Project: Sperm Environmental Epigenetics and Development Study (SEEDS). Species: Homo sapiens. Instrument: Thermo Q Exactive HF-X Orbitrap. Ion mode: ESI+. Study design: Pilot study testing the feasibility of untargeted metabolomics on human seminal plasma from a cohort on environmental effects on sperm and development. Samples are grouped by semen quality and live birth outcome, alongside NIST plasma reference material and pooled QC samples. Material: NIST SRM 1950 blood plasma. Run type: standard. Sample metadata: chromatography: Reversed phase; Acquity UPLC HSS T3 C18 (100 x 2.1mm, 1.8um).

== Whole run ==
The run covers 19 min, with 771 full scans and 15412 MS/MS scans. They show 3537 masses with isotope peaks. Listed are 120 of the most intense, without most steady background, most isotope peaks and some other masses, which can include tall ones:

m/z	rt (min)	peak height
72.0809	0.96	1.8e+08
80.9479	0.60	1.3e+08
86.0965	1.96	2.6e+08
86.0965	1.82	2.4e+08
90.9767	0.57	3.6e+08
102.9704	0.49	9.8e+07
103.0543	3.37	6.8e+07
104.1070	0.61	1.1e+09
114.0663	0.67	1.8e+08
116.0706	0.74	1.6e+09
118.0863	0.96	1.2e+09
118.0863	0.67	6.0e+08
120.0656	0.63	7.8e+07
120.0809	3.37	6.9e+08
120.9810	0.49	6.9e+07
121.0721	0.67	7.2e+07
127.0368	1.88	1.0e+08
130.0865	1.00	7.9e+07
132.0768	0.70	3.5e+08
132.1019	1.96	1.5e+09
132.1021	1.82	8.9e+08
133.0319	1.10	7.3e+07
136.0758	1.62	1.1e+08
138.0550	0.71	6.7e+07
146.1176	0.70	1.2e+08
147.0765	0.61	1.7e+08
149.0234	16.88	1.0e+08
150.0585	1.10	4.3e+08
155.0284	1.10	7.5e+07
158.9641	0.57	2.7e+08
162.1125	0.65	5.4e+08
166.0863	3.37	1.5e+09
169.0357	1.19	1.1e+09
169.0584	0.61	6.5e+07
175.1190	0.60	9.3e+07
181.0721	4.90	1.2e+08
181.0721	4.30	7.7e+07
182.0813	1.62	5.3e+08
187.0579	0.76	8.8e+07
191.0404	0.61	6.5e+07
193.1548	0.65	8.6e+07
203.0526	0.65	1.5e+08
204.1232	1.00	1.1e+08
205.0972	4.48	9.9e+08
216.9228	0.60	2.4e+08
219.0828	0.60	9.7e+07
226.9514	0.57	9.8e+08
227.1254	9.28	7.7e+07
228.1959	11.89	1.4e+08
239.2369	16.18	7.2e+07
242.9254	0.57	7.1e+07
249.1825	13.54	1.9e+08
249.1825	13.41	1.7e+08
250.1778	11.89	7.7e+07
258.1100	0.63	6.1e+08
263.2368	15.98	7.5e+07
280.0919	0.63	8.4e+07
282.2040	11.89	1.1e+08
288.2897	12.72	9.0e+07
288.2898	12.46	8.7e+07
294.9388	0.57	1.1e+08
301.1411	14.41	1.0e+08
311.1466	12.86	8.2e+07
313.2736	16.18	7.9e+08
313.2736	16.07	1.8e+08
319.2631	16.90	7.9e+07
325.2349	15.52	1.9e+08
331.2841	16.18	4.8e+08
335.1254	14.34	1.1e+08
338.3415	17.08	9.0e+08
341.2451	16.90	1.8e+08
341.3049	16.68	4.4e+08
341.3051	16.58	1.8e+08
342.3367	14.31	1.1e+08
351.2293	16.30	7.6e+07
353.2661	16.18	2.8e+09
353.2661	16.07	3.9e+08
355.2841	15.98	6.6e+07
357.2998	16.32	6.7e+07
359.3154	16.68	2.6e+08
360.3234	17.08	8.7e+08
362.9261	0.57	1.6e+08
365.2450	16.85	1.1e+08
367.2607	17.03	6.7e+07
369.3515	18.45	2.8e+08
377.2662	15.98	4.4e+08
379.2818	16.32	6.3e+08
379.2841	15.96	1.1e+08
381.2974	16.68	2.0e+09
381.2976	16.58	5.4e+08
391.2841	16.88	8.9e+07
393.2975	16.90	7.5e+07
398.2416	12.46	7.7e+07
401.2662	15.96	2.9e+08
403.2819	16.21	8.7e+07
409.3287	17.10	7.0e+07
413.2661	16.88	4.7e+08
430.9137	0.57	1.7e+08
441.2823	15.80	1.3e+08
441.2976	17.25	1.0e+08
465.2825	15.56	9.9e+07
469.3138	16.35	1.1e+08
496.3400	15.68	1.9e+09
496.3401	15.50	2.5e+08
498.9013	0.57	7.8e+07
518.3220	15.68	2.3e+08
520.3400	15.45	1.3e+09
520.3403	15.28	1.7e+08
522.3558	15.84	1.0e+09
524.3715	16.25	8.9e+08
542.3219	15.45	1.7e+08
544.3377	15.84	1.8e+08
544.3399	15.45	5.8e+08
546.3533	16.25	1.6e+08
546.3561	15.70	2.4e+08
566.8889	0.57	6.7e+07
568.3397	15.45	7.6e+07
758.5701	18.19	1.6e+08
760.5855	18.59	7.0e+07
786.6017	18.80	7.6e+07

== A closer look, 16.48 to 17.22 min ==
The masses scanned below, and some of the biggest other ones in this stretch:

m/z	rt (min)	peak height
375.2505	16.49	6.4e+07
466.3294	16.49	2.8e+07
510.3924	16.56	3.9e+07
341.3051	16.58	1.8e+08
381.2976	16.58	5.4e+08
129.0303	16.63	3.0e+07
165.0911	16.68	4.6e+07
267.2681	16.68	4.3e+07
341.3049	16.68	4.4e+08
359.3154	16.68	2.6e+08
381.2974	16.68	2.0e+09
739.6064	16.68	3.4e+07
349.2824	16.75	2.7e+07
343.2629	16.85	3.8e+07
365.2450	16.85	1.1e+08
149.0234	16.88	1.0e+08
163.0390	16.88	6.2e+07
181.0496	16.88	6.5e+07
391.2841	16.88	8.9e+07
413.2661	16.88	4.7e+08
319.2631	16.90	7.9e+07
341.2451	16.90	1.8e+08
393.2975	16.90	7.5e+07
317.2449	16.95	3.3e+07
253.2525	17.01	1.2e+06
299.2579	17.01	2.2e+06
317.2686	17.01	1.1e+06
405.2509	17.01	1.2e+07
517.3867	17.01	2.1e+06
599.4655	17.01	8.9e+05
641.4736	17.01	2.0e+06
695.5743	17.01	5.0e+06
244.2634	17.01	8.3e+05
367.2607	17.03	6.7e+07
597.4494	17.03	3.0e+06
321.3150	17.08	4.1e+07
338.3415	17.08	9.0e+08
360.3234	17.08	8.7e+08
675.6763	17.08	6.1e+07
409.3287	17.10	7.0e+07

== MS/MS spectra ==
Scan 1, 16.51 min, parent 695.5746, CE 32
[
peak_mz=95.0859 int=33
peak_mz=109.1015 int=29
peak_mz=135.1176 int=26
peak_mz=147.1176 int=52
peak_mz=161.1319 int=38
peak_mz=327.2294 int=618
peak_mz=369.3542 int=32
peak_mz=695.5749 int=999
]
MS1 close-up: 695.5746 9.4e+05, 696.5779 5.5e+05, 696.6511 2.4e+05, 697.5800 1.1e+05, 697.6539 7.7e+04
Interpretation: Probably CE 20:4, C47H76O2, as [M+Na]+. Confidence 0.78.
Peak assignments: 95.0859 = C7H11+; 109.1015 = C8H13+; 135.1176 = C10H15+; 147.1176 = C11H15+; 161.1319 = C12H17+; 327.2294 = C20H32NaO2+; 695.5749 = C47H76NaO2+ (precursor)

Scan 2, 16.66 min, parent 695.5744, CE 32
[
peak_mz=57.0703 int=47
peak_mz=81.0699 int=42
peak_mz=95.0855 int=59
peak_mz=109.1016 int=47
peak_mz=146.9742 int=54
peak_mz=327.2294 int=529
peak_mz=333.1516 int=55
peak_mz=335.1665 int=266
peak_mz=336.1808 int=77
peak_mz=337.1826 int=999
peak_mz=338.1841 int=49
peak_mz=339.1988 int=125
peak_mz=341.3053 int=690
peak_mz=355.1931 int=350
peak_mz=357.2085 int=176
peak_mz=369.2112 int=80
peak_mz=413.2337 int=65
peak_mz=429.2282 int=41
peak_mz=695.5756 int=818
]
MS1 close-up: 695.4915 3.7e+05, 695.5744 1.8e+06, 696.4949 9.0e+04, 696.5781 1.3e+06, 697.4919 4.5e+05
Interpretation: Ion formula C47H76NaO2+; adduct and structure open. A better scan would help confirm this. Some main peaks are unassigned, so the spectrum may be mixed.

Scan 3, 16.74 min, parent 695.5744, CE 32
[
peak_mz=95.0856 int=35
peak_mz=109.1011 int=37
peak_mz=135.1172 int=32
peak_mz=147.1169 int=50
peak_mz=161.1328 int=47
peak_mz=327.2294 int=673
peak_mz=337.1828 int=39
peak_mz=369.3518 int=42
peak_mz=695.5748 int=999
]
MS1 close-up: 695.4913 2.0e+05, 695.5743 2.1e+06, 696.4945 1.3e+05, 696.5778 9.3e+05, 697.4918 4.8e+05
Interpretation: Probably CE 20:4, C47H76O2, as [M+Na]+. Confidence 0.78.
Peak assignments: 95.0856 = C7H11+; 109.1011 = C8H13+; 135.1172 = C10H15+; 147.1169 = C11H15+; 161.1328 = C12H17+; 327.2294 = C20H32NaO2+; 369.3518 = C27H45+; 695.5748 = C47H76NaO2+ (precursor)

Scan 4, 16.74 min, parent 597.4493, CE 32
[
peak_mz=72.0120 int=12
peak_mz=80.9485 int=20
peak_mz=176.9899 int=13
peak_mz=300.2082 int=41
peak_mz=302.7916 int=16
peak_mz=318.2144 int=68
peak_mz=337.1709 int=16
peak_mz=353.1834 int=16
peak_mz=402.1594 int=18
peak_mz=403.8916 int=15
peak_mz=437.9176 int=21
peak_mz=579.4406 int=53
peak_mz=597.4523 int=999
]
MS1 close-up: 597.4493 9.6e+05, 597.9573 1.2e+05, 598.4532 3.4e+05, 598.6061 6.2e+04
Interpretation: Ion formula probably C36H62NaO5+. This ion alone may not settle the call.

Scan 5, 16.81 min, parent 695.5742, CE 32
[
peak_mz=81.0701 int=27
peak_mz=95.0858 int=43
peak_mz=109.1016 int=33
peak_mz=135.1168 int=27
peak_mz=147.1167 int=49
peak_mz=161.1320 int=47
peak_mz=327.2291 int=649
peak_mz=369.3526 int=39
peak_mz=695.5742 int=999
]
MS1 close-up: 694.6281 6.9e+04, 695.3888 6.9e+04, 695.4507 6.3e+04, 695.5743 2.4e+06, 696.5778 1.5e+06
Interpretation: Probably CE 20:4, C47H76O2, as [M+Na]+. Confidence 0.79.
Peak assignments: 81.0701 = C6H9+; 95.0858 = C7H11+; 109.1016 = C8H13+; 135.1168 = C10H15+; 147.1167 = C11H15+; 161.1320 = C12H17+; 327.2291 = C20H32NaO2+; 369.3526 = C27H45+; 695.5742 = C47H76NaO2+ (precursor)

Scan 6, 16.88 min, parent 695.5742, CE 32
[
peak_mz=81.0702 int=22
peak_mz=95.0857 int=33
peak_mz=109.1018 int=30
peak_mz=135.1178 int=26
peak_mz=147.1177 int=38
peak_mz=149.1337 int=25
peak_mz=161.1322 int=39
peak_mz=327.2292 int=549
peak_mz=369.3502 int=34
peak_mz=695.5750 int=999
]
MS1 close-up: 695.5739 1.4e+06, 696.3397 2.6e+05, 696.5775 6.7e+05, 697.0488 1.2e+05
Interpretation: Probably CE 20:4, C47H76O2, as [M+Na]+. Confidence 0.78.
Peak assignments: 81.0702 = C6H9+; 95.0857 = C7H11+; 109.1018 = C8H13+; 135.1178 = C10H15+; 147.1177 = C11H15+; 161.1322 = C12H17+; 327.2292 = C20H32NaO2+; 695.5750 = C47H76NaO2+ (precursor)

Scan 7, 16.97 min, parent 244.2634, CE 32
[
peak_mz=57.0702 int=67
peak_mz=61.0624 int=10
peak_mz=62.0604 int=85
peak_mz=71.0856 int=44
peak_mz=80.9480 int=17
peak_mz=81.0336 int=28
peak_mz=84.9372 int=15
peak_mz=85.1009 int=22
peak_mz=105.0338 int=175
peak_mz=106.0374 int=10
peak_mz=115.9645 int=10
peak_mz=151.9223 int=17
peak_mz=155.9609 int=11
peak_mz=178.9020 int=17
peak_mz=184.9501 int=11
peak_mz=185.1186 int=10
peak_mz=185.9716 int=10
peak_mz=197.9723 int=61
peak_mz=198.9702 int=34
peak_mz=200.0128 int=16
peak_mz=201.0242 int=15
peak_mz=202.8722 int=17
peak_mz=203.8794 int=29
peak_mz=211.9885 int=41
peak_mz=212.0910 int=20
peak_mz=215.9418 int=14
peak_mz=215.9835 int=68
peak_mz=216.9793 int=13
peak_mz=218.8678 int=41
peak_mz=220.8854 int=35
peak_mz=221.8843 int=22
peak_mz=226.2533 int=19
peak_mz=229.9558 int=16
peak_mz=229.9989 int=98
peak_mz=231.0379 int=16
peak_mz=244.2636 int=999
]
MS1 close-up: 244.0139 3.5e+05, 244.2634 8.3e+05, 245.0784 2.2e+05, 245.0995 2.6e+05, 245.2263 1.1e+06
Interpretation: Ion C15H34NO+, likely [M+H]+ of C15H33NO; structure open.

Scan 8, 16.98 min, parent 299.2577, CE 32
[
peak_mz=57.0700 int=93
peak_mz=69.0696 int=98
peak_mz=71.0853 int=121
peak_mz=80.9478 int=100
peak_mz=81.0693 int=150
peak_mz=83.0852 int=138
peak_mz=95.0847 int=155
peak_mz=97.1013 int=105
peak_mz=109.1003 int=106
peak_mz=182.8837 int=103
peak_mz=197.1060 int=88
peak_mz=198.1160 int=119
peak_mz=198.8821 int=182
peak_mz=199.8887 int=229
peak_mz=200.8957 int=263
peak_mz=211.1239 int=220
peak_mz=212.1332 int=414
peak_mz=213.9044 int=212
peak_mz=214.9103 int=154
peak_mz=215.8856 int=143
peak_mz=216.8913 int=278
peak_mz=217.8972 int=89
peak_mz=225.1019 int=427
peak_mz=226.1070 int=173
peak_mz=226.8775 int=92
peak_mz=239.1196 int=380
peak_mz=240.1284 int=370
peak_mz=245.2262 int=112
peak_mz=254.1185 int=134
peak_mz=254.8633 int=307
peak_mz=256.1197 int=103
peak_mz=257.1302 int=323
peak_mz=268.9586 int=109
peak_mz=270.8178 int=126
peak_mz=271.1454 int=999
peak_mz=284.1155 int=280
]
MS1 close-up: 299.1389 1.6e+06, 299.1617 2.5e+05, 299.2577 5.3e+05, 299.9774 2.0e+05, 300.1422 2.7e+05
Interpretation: Ion formula probably C18H35O3+. A better scan would help confirm this. The spectrum may be mixed.

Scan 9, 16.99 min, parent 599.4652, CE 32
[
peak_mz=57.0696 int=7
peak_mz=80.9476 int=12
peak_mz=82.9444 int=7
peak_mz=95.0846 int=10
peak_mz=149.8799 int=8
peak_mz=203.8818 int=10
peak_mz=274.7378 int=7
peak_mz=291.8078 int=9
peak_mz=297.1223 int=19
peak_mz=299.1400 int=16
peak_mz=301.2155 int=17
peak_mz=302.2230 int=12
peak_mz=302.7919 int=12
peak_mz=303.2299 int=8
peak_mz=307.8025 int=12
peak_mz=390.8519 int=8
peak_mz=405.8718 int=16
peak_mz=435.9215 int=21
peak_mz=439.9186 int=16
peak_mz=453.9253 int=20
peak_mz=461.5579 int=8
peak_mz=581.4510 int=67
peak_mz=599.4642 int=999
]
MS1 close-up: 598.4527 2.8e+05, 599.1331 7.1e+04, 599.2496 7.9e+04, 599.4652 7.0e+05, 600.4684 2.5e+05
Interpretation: Ion formula C36H64NaO5+; adduct and structure open. This ion alone may not settle the call.

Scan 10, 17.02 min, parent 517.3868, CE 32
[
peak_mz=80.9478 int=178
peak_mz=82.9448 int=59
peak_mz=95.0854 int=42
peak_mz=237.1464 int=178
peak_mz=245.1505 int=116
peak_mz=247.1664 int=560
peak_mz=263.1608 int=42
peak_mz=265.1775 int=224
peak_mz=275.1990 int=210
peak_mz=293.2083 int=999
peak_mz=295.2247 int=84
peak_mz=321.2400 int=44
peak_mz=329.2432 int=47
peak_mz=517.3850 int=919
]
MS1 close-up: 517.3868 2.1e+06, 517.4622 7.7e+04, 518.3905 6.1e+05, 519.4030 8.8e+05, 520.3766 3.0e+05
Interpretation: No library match. Tentative formulas, best first: C30H54NaO5+, score 0.14.

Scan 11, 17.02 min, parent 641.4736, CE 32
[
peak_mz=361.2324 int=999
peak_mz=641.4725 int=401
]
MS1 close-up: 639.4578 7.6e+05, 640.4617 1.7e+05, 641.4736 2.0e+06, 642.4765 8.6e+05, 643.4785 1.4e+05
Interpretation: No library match. No formula scored well.

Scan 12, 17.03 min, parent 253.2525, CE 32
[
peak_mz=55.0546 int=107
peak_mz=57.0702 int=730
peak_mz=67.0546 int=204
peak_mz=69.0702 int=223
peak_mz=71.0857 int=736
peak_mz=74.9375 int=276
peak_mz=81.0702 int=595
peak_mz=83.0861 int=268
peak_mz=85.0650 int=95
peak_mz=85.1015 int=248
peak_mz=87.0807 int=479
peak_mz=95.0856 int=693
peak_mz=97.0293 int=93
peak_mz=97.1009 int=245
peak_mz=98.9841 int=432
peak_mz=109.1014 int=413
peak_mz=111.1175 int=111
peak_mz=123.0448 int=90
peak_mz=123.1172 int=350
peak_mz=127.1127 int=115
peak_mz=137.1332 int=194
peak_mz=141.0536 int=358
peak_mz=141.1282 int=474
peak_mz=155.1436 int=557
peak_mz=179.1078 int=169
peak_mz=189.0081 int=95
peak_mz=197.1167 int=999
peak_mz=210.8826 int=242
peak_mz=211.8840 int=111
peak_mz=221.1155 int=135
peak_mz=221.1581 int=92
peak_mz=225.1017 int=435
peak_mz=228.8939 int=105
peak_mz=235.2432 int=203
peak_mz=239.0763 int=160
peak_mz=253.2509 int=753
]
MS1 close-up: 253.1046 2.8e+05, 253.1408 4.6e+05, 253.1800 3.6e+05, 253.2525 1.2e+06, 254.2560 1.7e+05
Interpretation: Ion formula C17H33O+; adduct and structure open. Confidence 0.99. The spectrum may be mixed.
Peak assignments: 55.0546 = C4H7+; 57.0702 = C4H9+; 67.0546 = C5H7+; 69.0702 = C5H9+; 71.0857 = C5H11+; 81.0702 = C6H9+; 83.0861 = C6H11+; 85.0650 = C5H9O+; 85.1015 = C6H13+; 87.0807 = C5H11O+; 95.0856 = C7H11+; 97.1009 = C7H13+; 109.1014 = C8H13+; 111.1175 = C8H15+; 123.1172 = C9H15+; 127.1127 = C8H15O+; 137.1332 = C10H17+; 141.1282 = C9H17O+; 155.1436 = C10H19O+; 235.2432 = C17H31+; 253.2509 = C17H33O+ (precursor)

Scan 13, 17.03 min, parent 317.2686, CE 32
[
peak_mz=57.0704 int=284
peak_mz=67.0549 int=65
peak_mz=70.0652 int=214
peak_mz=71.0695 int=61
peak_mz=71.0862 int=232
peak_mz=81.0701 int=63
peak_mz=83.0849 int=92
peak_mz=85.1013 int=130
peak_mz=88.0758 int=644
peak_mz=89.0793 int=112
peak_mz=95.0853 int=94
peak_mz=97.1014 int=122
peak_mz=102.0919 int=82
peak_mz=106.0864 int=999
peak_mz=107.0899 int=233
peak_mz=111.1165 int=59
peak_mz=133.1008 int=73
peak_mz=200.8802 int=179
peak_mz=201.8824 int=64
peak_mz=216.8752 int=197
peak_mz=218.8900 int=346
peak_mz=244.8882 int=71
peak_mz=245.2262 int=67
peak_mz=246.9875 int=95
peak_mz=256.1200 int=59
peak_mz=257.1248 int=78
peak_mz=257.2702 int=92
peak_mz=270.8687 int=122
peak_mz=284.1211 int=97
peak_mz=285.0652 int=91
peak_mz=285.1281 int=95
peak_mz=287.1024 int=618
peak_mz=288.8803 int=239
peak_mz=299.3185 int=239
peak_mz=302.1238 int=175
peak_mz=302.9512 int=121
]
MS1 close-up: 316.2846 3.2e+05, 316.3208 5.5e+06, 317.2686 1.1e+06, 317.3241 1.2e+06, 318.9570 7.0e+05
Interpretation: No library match. No formula scored well. Low-mass fragments fit 111.1165 C8H15+, 106.0864 C4H12NO2+, 102.0919 C5H12NO+, 97.1014 C7H13+, 95.0853 C7H11+, 88.0758 C4H10NO+, 85.1013 C6H13+, 81.0701 C6H9+, 71.0862 C5H11+, 70.0652 C4H8N+, 57.0704 C4H9+. Often a marker: 70.0652 (proline immonium); isomers are possible. The spectrum may be mixed.

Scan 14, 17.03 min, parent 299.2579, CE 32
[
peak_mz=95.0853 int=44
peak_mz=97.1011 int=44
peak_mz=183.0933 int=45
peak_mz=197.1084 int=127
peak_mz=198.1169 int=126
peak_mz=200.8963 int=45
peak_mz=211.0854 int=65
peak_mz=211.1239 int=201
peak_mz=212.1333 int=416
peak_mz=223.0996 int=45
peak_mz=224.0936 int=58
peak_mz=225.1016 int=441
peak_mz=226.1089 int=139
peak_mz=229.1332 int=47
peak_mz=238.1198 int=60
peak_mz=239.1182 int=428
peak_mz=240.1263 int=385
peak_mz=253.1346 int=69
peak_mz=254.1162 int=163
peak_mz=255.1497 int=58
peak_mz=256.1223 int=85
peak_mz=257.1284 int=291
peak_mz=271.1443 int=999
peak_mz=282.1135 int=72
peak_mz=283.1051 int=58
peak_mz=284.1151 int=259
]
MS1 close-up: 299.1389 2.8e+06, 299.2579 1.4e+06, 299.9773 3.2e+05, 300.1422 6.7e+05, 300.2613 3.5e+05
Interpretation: Ion formula probably C18H35O3+. A better scan would help confirm this. The spectrum may be mixed.

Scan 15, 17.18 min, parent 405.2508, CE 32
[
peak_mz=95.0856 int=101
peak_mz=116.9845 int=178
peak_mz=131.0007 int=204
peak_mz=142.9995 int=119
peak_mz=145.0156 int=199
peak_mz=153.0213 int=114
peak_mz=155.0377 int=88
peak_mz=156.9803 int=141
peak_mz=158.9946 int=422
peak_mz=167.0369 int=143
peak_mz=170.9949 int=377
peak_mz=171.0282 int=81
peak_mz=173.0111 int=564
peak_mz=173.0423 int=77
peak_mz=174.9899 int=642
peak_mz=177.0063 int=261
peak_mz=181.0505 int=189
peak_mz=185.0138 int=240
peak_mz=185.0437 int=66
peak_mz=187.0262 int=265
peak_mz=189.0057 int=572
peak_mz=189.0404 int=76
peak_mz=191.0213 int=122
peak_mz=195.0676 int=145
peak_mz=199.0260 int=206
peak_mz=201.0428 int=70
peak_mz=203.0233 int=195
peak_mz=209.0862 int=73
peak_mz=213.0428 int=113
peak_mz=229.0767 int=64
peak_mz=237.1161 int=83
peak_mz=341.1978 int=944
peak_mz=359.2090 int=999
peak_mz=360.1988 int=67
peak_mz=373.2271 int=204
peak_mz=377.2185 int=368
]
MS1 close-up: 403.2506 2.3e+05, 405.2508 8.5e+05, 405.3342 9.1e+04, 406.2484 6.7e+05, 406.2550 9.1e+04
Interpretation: Likely calcium adduct ion: CaC17H39N3O5+. Confidence 0.52.

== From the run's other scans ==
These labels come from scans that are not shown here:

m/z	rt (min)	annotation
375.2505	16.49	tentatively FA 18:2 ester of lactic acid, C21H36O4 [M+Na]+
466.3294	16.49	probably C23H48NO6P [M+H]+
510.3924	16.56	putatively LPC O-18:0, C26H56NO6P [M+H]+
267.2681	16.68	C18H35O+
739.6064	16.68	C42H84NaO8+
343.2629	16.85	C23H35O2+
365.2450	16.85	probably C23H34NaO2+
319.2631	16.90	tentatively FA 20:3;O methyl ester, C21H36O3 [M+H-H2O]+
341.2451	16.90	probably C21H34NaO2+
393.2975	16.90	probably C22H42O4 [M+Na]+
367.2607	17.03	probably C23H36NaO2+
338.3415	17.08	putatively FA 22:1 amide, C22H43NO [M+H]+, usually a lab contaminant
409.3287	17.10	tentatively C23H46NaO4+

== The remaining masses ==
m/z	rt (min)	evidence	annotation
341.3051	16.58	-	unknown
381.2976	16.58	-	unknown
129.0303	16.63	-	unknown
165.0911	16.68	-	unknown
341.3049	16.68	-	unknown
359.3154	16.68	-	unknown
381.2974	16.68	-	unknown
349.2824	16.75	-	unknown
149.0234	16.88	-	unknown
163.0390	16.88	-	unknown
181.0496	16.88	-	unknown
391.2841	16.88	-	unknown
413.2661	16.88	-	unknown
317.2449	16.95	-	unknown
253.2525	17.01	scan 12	C17H33O+ (the spectrum may be mixed)
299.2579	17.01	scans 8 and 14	tentatively C18H35O3+ (the spectrum may be mixed)
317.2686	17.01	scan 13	unknown
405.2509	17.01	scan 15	probably a calcium adduct ion
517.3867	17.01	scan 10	unknown
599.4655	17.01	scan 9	probably C36H64NaO5+
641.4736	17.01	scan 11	unknown
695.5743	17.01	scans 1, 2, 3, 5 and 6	likely CE 20:4, C47H76O2 [M+Na]+
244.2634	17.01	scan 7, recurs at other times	probably C15H33NO [M+H]+ (perhaps background, or a peak's tail)
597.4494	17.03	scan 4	tentatively C36H62NaO5+
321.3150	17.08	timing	probably [M+H-NH3]+ of the molecule that gives 338.3415 (putatively FA 22:1 amide), usually a lab contaminant
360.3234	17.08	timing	probably [M+Na]+ of the molecule that gives 338.3415 (putatively FA 22:1 amide), usually a lab contaminant
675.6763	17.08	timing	probably [2M+H]+ of the molecule that gives 338.3415 (putatively FA 22:1 amide), usually a lab contaminant

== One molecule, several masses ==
- At 17.08 min, 4 masses probably come from one molecule, putatively FA 22:1 amide (C22H43NO), usually a lab contaminant: 338.3415 [M+H]+, 360.3234 [M+Na]+, 675.6763 [2M+H]+ and 321.3150 [M+H-NH3]+.